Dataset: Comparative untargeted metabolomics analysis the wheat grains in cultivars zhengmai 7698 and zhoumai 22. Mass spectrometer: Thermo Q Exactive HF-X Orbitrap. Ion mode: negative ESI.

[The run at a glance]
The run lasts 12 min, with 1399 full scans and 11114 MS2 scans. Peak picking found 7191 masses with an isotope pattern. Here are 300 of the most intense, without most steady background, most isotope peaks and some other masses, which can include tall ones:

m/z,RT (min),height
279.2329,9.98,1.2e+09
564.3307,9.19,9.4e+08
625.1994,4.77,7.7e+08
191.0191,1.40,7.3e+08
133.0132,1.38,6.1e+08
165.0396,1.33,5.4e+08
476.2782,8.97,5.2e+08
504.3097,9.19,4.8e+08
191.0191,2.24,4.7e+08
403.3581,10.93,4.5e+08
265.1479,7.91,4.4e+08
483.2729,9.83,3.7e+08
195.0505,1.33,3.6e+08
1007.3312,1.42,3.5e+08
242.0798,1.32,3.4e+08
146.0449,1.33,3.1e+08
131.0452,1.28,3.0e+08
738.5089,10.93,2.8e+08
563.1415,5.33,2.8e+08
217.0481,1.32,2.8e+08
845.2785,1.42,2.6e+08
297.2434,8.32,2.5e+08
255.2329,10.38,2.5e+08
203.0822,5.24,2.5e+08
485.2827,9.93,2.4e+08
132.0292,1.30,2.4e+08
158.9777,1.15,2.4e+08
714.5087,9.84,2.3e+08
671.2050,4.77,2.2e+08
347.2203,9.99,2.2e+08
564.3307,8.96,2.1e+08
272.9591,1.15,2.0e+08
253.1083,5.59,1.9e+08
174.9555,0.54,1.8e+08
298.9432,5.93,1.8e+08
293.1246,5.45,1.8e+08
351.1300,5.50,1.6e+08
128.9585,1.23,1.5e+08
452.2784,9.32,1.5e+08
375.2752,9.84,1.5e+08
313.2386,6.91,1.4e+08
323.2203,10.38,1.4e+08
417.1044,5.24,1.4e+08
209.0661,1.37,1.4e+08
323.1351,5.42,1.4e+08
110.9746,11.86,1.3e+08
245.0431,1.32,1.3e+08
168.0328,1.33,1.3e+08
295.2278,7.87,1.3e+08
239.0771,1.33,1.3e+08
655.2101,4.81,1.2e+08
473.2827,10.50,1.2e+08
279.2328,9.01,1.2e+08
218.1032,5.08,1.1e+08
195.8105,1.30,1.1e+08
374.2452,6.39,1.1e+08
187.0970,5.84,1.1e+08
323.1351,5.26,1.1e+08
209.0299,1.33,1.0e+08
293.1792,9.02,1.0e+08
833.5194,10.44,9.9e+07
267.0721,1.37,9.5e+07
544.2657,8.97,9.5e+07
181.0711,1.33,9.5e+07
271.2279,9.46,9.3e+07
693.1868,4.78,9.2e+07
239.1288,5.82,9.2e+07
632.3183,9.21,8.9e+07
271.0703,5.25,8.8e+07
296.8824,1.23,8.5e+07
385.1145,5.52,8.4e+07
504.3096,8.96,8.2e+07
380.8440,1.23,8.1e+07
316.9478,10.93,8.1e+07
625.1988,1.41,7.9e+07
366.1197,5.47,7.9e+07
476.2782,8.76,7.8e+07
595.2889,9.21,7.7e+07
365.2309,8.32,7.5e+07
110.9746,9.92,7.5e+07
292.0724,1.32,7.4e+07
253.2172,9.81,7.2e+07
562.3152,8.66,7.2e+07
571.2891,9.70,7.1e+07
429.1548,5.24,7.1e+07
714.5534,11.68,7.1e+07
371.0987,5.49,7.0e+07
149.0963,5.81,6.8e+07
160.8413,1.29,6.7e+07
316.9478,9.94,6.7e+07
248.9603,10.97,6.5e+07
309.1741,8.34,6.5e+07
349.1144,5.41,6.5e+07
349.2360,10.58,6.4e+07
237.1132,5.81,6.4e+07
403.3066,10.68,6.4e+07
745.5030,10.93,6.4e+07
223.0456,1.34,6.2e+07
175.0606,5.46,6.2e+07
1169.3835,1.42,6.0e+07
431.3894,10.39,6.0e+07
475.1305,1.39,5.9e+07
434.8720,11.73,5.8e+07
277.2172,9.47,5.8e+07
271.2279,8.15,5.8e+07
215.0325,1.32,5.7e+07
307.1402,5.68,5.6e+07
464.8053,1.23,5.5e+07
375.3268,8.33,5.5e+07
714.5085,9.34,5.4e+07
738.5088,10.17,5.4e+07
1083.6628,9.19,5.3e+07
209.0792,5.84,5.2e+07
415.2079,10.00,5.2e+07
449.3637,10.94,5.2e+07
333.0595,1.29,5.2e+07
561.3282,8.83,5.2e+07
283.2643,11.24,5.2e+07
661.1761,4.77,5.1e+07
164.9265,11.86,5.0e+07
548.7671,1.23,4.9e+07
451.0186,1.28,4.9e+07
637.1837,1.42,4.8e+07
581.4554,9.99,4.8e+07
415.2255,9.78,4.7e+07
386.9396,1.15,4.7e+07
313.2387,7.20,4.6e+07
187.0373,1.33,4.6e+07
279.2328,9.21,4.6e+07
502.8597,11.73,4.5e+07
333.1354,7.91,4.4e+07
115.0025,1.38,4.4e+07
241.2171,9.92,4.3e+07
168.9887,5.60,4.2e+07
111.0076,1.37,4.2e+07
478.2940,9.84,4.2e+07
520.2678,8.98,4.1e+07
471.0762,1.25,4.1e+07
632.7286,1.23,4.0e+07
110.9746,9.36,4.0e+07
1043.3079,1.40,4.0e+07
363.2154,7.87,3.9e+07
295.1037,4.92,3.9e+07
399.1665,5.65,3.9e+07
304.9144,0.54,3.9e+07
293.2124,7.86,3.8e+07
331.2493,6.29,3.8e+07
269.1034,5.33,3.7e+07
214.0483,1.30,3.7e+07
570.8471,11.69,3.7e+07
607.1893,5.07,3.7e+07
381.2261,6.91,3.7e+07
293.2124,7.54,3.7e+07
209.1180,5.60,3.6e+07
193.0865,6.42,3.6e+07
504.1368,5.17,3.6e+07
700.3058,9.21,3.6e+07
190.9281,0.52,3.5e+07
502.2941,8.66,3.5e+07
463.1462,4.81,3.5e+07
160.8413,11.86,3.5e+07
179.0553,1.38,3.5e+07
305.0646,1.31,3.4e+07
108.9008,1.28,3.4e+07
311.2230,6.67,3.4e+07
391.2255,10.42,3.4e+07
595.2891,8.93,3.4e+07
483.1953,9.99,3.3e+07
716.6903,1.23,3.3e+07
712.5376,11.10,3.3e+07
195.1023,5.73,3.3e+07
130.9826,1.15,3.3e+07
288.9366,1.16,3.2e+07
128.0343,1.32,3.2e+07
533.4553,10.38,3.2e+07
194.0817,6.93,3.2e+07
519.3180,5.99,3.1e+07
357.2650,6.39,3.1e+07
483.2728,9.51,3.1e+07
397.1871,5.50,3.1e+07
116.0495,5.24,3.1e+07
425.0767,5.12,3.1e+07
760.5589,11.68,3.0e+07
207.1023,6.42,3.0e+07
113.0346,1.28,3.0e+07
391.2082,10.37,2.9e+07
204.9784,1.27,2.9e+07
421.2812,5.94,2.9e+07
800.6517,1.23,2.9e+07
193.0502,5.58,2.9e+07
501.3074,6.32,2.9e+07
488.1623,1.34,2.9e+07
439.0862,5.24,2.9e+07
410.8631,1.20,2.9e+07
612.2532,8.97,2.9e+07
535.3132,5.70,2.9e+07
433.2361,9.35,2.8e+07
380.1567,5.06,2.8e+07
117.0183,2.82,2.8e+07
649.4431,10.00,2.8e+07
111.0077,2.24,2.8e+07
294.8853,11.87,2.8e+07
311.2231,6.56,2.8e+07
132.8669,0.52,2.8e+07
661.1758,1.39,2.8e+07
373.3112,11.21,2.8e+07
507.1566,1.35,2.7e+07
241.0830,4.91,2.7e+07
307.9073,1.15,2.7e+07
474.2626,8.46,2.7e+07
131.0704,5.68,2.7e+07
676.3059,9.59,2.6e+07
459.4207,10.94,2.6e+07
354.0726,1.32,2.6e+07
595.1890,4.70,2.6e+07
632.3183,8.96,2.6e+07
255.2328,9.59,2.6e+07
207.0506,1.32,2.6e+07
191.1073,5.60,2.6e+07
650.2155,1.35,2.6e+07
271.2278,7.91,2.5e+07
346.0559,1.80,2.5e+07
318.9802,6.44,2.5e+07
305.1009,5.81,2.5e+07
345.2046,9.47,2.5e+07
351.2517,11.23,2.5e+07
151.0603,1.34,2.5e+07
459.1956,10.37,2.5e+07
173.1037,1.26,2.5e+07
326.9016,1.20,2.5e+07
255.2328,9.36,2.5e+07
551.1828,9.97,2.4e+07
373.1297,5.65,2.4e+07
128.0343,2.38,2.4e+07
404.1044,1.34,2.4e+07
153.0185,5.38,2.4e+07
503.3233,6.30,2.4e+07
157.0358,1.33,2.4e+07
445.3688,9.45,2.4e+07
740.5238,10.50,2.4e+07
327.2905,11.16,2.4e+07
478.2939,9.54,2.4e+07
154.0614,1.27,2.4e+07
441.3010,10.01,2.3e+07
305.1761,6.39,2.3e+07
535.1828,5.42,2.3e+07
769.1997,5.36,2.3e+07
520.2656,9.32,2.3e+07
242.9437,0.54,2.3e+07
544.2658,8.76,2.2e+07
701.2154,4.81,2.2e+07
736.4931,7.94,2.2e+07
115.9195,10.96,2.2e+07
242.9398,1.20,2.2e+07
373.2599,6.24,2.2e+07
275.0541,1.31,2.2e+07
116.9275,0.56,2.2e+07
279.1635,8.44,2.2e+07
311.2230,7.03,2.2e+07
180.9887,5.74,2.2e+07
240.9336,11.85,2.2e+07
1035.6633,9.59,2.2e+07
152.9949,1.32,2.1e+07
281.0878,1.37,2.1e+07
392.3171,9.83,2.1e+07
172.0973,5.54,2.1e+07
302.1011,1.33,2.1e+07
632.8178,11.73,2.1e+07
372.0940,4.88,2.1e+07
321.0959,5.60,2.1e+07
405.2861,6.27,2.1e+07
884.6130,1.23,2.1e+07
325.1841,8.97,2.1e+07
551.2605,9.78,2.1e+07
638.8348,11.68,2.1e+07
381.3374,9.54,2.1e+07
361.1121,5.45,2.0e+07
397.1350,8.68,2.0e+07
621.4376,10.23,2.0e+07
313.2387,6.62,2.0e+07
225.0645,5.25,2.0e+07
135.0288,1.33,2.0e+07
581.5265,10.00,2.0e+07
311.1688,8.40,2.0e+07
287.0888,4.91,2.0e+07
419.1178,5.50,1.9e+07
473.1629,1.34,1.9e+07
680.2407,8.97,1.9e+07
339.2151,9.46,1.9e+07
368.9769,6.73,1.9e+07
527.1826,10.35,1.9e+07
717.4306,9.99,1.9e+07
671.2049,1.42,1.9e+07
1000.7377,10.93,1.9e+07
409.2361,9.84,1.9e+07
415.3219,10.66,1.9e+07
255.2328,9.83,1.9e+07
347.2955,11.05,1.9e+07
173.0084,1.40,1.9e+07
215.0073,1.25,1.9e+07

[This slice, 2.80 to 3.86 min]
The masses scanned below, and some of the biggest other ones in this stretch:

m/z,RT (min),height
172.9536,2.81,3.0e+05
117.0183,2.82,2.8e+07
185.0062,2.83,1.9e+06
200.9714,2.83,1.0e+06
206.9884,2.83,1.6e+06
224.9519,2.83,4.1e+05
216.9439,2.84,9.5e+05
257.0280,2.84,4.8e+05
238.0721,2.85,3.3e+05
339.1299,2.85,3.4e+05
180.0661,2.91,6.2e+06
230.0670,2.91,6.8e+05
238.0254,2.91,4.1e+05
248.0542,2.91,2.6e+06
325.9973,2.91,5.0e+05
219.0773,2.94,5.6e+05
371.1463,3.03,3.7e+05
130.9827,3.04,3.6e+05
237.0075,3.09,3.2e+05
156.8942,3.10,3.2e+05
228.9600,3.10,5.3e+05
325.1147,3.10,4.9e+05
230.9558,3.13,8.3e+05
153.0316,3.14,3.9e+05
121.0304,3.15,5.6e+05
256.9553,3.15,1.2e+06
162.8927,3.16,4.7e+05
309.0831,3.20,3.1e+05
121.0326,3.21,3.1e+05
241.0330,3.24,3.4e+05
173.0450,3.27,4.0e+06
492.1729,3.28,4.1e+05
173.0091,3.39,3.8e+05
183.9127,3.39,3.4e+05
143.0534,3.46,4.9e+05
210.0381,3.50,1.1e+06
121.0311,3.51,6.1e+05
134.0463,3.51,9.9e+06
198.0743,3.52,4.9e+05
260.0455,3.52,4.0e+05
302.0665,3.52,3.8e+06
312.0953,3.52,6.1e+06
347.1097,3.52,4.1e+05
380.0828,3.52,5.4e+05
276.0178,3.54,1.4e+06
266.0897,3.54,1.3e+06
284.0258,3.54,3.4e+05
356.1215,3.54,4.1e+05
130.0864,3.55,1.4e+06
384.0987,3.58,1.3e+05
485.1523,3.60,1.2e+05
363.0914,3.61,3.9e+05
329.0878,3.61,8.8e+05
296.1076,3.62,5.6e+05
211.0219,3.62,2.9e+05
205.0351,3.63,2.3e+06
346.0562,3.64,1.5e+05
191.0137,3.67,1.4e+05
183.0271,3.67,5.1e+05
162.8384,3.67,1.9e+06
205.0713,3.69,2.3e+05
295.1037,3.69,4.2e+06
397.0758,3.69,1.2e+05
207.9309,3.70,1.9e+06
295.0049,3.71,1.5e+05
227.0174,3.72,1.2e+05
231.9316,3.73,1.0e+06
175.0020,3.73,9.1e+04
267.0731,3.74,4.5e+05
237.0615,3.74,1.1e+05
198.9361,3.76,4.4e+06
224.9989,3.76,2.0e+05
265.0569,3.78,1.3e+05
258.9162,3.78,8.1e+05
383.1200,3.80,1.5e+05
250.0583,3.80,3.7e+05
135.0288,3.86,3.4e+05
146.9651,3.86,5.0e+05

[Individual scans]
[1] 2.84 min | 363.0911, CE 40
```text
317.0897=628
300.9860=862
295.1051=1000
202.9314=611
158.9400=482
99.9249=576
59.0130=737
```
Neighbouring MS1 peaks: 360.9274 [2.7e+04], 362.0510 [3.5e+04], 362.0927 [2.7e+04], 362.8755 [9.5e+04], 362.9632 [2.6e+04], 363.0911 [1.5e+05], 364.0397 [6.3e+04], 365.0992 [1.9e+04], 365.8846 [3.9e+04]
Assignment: Best ion formula, uncertain: C12H20NaO11-. Another ion of the same compound would help confirm this. Much of the strong signal is not assigned to this ion.

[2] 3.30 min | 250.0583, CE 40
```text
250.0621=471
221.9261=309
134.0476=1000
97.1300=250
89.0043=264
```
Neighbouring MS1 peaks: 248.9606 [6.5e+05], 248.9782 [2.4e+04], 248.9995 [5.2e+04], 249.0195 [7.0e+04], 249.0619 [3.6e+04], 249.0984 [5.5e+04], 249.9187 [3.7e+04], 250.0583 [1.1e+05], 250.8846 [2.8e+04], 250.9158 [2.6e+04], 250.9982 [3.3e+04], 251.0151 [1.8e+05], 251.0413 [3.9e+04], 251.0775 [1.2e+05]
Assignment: Best ion formula, uncertain: C9H8N5O4-. This scan alone may not settle the call. (p = 0.70).
Peaks:
- 134.0476 = C7H6N2O-•

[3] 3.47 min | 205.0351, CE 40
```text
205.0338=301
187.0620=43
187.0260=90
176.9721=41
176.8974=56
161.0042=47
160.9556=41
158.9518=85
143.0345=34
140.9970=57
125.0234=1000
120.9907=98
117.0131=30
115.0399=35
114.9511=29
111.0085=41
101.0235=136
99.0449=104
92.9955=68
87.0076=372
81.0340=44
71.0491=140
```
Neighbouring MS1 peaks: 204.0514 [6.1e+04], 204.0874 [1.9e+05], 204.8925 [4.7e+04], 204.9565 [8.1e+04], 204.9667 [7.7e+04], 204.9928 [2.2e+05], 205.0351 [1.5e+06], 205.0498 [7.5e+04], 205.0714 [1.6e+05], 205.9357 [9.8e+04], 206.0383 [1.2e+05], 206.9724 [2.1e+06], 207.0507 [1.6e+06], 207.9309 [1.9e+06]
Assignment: Tentative: 2-methylcitrate (C7H10O7, [M-H]-), CC(C(=O)O)C(O)(CC(=O)O)C(=O)O, or a close isomer.
Peaks:
- 71.0491 = C4H7O-
- 81.0340 = C5H5O-
- 87.0076 = C3H3O3-
- 99.0449 = C5H7O2-
- 101.0235 = C4H5O3-
- 125.0234 = C6H5O3- (CH4O4 lost)
- 143.0345 = C6H7O4- (CH2O3 lost)
- 205.0338 = precursor

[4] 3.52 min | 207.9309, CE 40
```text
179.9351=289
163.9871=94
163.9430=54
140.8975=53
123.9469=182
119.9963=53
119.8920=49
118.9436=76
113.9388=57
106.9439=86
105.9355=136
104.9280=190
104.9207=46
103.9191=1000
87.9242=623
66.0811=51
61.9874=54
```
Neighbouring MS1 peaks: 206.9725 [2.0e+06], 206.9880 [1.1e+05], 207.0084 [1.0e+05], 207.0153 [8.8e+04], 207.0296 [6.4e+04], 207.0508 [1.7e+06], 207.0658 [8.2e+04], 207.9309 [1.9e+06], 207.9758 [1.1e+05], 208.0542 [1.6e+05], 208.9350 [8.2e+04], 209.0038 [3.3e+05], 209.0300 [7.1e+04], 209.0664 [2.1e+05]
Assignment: Likely inorganic or metal-containing ion. (p = 0.80)

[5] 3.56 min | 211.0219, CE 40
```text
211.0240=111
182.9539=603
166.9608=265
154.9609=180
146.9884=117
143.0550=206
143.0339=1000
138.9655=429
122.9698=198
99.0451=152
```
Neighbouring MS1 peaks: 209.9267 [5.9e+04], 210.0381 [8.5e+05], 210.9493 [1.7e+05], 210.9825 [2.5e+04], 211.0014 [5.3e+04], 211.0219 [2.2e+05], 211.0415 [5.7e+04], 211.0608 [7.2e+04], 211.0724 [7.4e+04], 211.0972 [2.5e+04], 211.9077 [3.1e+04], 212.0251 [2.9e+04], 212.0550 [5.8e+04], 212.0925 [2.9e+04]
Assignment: Likely inorganic or metal-containing ion. (p = 0.80) The spectrum may be mixed.

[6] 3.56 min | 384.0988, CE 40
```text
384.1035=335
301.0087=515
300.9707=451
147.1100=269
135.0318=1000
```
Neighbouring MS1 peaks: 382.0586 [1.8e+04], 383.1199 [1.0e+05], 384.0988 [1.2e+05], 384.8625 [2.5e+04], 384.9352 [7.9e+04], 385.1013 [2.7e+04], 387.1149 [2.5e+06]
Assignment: [M-H]- of C14H19N5O6S; best candidate, uncertain: NC(CCSCC1OC(n2cnc3c(O)ncnc32)C(O)C1O)C(=O)O. (p = 0.53).
Peaks:
- 135.0318 = C7H5NO2-•
- 301.0087 = C8H7N5O6S-•
Ranked candidates for C14H19N5O6S [M-H]-:
- NC(CCSCC1OC(n2cnc3c(O)ncnc32)C(O)C1O)C(=O)O (53%)
- not listed (47%)

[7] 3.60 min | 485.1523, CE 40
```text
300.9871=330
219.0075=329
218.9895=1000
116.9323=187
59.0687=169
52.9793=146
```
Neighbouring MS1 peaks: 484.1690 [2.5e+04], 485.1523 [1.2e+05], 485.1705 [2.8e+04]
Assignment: Best ion formula, uncertain: C18H29O15-. This scan alone may not settle the call. Much of the strong signal is not assigned to this ion.

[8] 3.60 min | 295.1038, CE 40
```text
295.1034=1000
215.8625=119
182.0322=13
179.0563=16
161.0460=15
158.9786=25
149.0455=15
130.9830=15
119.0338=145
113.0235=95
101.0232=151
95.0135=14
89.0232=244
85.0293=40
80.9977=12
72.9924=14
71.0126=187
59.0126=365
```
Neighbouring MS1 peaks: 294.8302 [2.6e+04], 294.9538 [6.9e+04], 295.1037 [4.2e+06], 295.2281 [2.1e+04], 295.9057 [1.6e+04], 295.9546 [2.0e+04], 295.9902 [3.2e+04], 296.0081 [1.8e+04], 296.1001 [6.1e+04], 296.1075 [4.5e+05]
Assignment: Ranked ion formulas (unconfirmed): C11H19O9- 0.86; C12H15N4O5- 0.09. If right, neutral C11H20O9, [M-H]-. If C11H19O9-: assigned ions: 119.0338 C4H7O4-, 113.0235 C5H5O3-, 101.0232 C4H5O3-, 89.0232 C3H5O3-, 85.0293 C4H5O2-, 71.0126 C3H3O2-, 59.0126 C2H3O2-. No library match.

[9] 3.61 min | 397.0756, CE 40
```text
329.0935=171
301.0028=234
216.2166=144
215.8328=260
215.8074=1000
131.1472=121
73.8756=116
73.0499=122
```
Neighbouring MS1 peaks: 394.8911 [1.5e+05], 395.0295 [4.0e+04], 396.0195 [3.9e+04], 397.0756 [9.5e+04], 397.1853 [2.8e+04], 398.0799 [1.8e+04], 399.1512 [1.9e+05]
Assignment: Best ion formula, uncertain: C15H18NaO11-. Another ion of the same compound would help confirm this. Much of the strong signal is not assigned to this ion.

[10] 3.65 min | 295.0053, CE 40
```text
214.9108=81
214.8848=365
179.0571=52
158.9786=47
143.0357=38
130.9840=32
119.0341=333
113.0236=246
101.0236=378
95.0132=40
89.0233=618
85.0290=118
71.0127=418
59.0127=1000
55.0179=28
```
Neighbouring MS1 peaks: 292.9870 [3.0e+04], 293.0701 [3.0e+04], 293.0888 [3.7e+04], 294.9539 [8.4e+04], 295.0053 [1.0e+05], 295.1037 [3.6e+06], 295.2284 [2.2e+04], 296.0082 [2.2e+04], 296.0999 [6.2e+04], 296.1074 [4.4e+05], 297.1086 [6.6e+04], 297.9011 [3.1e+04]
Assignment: No confident formula. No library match. The spectrum may be mixed.

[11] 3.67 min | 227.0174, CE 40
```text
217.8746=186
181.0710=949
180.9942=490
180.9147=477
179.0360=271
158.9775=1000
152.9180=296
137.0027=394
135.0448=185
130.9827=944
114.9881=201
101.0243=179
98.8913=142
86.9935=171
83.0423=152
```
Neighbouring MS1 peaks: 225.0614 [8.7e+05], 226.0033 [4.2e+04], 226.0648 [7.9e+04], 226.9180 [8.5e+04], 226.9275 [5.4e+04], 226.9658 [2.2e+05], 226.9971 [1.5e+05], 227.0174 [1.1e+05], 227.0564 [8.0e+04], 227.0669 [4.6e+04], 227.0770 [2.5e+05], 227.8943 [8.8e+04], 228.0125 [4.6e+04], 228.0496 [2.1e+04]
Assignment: Ion formula C7H8NaO7-; adduct and structure open. Another ion of the same compound would help confirm this. Much of the strong signal is not assigned to this ion. The spectrum may be mixed.

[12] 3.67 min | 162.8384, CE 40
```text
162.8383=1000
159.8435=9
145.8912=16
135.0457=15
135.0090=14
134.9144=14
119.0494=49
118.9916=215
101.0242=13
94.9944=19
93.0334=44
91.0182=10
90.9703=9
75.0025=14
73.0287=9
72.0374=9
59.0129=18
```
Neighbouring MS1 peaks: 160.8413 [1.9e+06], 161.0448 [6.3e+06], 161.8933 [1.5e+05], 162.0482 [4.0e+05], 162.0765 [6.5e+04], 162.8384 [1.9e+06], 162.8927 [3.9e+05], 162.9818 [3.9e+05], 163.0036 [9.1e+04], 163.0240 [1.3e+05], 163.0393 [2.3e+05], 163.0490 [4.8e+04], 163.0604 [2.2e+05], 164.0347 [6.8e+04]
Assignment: No confident formula. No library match.

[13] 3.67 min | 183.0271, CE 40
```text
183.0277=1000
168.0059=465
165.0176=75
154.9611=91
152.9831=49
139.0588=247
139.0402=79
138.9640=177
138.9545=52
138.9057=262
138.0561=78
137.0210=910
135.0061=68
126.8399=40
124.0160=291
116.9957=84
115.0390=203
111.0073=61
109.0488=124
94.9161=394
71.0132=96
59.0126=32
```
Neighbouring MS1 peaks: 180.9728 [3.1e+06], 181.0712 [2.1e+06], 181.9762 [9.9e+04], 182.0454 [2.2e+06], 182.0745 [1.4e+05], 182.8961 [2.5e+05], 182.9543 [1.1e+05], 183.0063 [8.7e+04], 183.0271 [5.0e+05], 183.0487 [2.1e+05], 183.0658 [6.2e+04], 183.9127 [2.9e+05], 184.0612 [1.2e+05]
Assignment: Best ion formula, uncertain: C8H7O5-. The spectrum may be mixed.

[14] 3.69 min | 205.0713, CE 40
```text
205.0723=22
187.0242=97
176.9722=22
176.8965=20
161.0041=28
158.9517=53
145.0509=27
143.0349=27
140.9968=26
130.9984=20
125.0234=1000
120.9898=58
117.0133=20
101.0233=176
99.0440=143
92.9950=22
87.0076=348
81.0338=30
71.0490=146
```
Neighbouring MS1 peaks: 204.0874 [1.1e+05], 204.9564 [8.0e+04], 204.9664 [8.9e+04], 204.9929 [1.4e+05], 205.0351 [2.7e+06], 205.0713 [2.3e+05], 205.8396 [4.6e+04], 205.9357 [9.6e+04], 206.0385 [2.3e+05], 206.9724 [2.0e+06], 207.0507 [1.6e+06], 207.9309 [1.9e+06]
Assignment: Best ion formula, uncertain: C8H13O6-. (p = 0.60) The spectrum may be mixed.
Peaks:
- 71.0490 = C4H7O-
- 87.0076 = C3H3O3-
- 99.0440 = C5H7O2-
- 101.0233 = C4H5O3-
- 125.0234 = C6H5O3-
- 205.0723 = precursor

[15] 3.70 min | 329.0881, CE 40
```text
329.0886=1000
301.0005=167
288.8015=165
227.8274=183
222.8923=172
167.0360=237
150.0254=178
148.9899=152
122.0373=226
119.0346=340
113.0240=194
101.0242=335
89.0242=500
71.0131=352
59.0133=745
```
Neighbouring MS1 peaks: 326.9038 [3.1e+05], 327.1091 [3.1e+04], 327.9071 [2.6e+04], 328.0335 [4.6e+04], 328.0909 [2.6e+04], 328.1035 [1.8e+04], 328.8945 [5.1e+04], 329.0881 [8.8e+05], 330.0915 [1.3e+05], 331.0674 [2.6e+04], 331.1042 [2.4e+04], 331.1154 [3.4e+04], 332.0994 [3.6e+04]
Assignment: No confident formula. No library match.

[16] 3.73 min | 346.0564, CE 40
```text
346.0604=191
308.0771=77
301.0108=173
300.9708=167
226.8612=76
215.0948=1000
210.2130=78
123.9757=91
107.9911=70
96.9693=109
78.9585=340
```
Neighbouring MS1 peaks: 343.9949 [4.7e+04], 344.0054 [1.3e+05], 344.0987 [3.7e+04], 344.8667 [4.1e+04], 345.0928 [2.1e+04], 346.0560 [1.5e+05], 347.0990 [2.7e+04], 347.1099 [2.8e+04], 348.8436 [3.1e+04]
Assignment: Ion formula C10H13N5O7P-; adduct and structure open. This scan alone may not settle the call. Much of the strong signal is not assigned to this ion.

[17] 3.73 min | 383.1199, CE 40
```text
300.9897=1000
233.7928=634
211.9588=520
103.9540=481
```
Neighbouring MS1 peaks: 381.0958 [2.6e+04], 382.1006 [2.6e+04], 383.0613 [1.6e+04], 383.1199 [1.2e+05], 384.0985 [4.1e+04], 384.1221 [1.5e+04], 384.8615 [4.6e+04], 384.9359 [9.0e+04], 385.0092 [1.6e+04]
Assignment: Best ion formula, uncertain: C14H23O12-. Another ion of the same compound would help confirm this. Much of the strong signal is not assigned to this ion.

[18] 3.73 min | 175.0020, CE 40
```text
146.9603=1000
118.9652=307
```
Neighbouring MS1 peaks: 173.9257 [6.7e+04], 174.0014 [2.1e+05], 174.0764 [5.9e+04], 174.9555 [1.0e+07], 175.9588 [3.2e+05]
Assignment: Likely inorganic or metal-containing ion. (p = 0.80) The spectrum may be mixed.

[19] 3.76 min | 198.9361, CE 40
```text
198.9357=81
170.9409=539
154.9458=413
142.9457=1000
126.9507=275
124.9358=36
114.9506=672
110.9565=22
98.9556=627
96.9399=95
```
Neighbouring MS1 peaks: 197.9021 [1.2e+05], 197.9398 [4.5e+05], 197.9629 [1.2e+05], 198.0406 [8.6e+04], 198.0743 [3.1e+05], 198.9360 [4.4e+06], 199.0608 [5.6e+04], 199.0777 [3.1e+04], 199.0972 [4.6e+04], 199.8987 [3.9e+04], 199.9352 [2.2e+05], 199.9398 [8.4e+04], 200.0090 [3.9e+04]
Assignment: Likely inorganic or metal-containing ion. (p = 0.80)

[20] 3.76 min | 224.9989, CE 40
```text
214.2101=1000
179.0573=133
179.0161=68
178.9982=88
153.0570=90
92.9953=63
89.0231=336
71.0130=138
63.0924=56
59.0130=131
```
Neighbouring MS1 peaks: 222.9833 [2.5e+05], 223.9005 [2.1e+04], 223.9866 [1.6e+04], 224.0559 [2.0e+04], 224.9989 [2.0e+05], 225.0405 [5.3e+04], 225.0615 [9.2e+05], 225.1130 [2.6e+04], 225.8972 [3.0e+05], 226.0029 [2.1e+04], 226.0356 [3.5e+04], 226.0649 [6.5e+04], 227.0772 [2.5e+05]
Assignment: No confident formula. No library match. The spectrum may be mixed.

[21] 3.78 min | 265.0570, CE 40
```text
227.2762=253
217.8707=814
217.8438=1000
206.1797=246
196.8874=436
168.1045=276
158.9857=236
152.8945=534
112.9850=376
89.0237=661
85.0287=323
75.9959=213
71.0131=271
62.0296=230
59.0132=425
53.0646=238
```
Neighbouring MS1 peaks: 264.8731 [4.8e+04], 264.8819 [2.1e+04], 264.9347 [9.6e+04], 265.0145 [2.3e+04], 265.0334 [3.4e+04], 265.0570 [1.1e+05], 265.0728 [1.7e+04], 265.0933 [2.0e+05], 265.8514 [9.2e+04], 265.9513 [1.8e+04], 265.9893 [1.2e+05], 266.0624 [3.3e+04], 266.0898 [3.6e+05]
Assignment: Losses from the precursor: C6H8O6 to 89.0237. No confident formula. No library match. The spectrum may be mixed.

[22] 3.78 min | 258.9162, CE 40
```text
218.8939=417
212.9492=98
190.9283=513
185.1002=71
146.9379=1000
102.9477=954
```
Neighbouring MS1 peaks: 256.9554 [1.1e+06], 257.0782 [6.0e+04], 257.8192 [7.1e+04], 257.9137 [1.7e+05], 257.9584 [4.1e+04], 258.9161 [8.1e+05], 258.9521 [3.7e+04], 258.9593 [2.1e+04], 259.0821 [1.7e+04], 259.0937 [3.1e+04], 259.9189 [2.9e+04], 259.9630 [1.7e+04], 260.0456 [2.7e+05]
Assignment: Likely inorganic or metal-containing ion. (p = 0.80)

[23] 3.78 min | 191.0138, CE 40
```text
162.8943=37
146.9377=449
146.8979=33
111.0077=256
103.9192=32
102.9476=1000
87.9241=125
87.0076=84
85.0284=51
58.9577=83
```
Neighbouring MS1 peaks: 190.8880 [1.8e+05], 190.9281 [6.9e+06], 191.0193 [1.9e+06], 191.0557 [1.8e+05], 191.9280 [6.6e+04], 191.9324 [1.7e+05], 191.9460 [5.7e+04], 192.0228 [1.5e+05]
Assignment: No confident formula. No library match. The spectrum may be mixed.

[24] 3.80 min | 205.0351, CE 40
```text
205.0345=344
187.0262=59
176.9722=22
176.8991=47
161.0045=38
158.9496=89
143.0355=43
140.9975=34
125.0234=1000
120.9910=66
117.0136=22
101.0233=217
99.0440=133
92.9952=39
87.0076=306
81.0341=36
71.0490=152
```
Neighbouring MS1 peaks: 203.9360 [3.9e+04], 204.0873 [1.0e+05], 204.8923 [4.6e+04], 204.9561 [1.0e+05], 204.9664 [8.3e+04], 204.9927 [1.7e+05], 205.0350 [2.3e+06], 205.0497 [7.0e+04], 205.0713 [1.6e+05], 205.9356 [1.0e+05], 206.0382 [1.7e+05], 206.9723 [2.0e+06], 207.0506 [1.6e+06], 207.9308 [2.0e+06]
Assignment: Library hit: 2-methylcitrate; C7H10O7; [M-H]-; CC(C(=O)O)C(O)(CC(=O)O)C(=O)O.
Peaks:
- 71.0490 = C4H7O-
- 81.0341 = C5H5O-
- 87.0076 = C3H3O3-
- 99.0440 = C5H7O2-
- 101.0233 = C4H5O3-
- 125.0234 = C6H5O3- (CH4O4 lost)
- 205.0345 = precursor

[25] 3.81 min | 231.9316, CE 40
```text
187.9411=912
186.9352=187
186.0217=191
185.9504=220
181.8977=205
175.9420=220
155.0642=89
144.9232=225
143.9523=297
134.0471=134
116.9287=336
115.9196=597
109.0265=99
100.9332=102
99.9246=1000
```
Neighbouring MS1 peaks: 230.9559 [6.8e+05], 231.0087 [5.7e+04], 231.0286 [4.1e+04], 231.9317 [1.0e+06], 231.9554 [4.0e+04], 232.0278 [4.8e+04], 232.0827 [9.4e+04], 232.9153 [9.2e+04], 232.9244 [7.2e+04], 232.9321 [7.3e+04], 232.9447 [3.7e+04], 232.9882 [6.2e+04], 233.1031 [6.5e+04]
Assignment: Likely inorganic or metal-containing ion. (p = 0.80)

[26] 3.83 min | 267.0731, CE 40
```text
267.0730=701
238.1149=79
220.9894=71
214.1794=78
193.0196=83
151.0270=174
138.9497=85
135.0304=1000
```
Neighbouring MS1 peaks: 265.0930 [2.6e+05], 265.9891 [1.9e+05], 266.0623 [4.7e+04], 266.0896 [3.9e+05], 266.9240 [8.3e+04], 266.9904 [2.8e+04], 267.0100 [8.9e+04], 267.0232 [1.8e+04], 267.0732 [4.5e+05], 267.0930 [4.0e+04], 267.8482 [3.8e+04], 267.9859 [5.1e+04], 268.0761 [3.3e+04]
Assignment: Ion formula C10H11N4O5-; adduct and structure open. (p = 1.00).
Peaks:
- 135.0304 = C5H3N4O-
- 151.0270 = C7H5NO3-•
- 267.0730 = precursor

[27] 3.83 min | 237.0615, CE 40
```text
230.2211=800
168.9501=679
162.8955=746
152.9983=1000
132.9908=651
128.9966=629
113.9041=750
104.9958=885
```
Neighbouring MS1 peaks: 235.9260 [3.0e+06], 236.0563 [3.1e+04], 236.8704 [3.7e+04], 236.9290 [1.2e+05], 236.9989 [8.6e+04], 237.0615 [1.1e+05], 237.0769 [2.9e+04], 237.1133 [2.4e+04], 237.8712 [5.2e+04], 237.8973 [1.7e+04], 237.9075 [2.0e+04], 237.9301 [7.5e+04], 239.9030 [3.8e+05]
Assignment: Best ion formula, uncertain: C8H13O8-. Much of the strong signal is not assigned to this ion. The spectrum may be mixed.

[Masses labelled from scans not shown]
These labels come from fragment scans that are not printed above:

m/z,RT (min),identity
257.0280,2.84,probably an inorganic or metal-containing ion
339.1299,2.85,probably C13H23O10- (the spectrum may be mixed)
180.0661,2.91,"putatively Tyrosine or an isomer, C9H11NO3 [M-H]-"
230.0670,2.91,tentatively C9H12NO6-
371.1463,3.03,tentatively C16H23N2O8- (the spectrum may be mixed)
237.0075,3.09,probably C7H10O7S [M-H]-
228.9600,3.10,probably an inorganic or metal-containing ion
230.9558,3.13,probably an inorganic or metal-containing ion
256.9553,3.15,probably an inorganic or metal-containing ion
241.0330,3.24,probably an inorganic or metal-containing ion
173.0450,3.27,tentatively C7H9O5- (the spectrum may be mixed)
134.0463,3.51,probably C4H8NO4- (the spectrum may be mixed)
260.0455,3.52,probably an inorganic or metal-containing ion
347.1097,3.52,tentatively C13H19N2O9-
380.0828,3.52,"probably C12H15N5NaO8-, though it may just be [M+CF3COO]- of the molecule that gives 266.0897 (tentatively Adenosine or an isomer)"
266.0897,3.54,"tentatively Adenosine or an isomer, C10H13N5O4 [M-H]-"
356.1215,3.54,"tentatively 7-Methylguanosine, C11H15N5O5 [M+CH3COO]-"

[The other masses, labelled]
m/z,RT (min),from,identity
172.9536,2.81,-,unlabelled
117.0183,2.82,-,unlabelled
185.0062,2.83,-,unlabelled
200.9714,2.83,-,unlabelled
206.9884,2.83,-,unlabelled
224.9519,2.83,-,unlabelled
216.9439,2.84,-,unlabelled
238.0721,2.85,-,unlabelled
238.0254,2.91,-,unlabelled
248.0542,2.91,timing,probably [M-H+HCOONa]- of the molecule that gives 180.0661 (putatively Tyrosine or an isomer)
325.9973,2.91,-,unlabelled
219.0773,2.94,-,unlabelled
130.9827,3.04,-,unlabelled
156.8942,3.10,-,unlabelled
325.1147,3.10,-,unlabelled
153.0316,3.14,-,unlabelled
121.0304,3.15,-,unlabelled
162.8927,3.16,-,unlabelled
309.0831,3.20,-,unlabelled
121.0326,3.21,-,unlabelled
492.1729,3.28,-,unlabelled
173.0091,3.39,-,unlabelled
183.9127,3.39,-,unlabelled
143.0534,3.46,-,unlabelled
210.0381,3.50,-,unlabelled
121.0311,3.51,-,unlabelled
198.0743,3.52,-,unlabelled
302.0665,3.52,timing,probably [M+Cl]- of the molecule that gives 266.0897 (tentatively Adenosine or an isomer)
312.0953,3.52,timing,probably [M+HCOO]- of the molecule that gives 266.0897 (tentatively Adenosine or an isomer)
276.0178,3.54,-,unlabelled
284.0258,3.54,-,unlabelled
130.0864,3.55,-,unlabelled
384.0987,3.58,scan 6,"tentatively NC(CCSCC1OC(n2cnc3c(O)ncnc32)C(O)C1O)C(=O)O, C14H19N5O6S [M-H]-"
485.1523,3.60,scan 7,tentatively C18H29O15- (the spectrum may be mixed)
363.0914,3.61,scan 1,tentatively C12H20NaO11- (the spectrum may be mixed)
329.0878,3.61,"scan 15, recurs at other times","unlabelled (perhaps background, or a peak's tail)"
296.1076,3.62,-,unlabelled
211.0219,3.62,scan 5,probably an inorganic or metal-containing ion
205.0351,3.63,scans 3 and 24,"putatively 2-methylcitrate, C7H10O7 [M-H]-"
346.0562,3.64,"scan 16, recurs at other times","probably C10H13N5O7P- (the spectrum may be mixed) (perhaps background, or a peak's tail)"
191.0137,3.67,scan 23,unlabelled
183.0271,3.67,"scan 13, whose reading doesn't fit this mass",unlabelled
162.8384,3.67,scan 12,unlabelled
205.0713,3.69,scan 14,tentatively C8H13O6- (the spectrum may be mixed)
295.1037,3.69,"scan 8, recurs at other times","unlabelled (perhaps background, or a peak's tail)"
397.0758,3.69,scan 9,tentatively C15H18NaO11- (the spectrum may be mixed)
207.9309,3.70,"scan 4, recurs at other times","probably an inorganic or metal-containing ion (perhaps background, or a peak's tail)"
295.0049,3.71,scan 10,unlabelled
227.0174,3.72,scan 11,probably C7H8NaO7- (the spectrum may be mixed)
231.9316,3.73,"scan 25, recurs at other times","probably an inorganic or metal-containing ion (perhaps background, or a peak's tail)"
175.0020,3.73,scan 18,probably an inorganic or metal-containing ion
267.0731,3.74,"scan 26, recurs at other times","C10H11N4O5- (perhaps background, or a peak's tail)"
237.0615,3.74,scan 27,tentatively C8H13O8- (the spectrum may be mixed)
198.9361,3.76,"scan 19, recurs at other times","probably an inorganic or metal-containing ion (perhaps background, or a peak's tail)"
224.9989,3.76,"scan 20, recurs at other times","unlabelled (perhaps background, or a peak's tail)"
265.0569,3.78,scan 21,unlabelled
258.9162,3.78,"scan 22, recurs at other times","probably an inorganic or metal-containing ion (perhaps background, or a peak's tail)"
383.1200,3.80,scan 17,tentatively C14H23O12- (the spectrum may be mixed)
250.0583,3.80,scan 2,tentatively C9H8N5O4-
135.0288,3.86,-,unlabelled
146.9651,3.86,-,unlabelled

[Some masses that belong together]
- At 2.91 min, 2 masses probably come from one molecule, putatively Tyrosine or an isomer (C9H11NO3): 180.0661 [M-H]- and 248.0542 [M-H+HCOONa]-.
- At 3.54 min, 3 masses probably come from one molecule, tentatively Adenosine or an isomer (C10H13N5O4): 266.0897 [M-H]-, 312.0953 [M+HCOO]- and 302.0665 [M+Cl]-.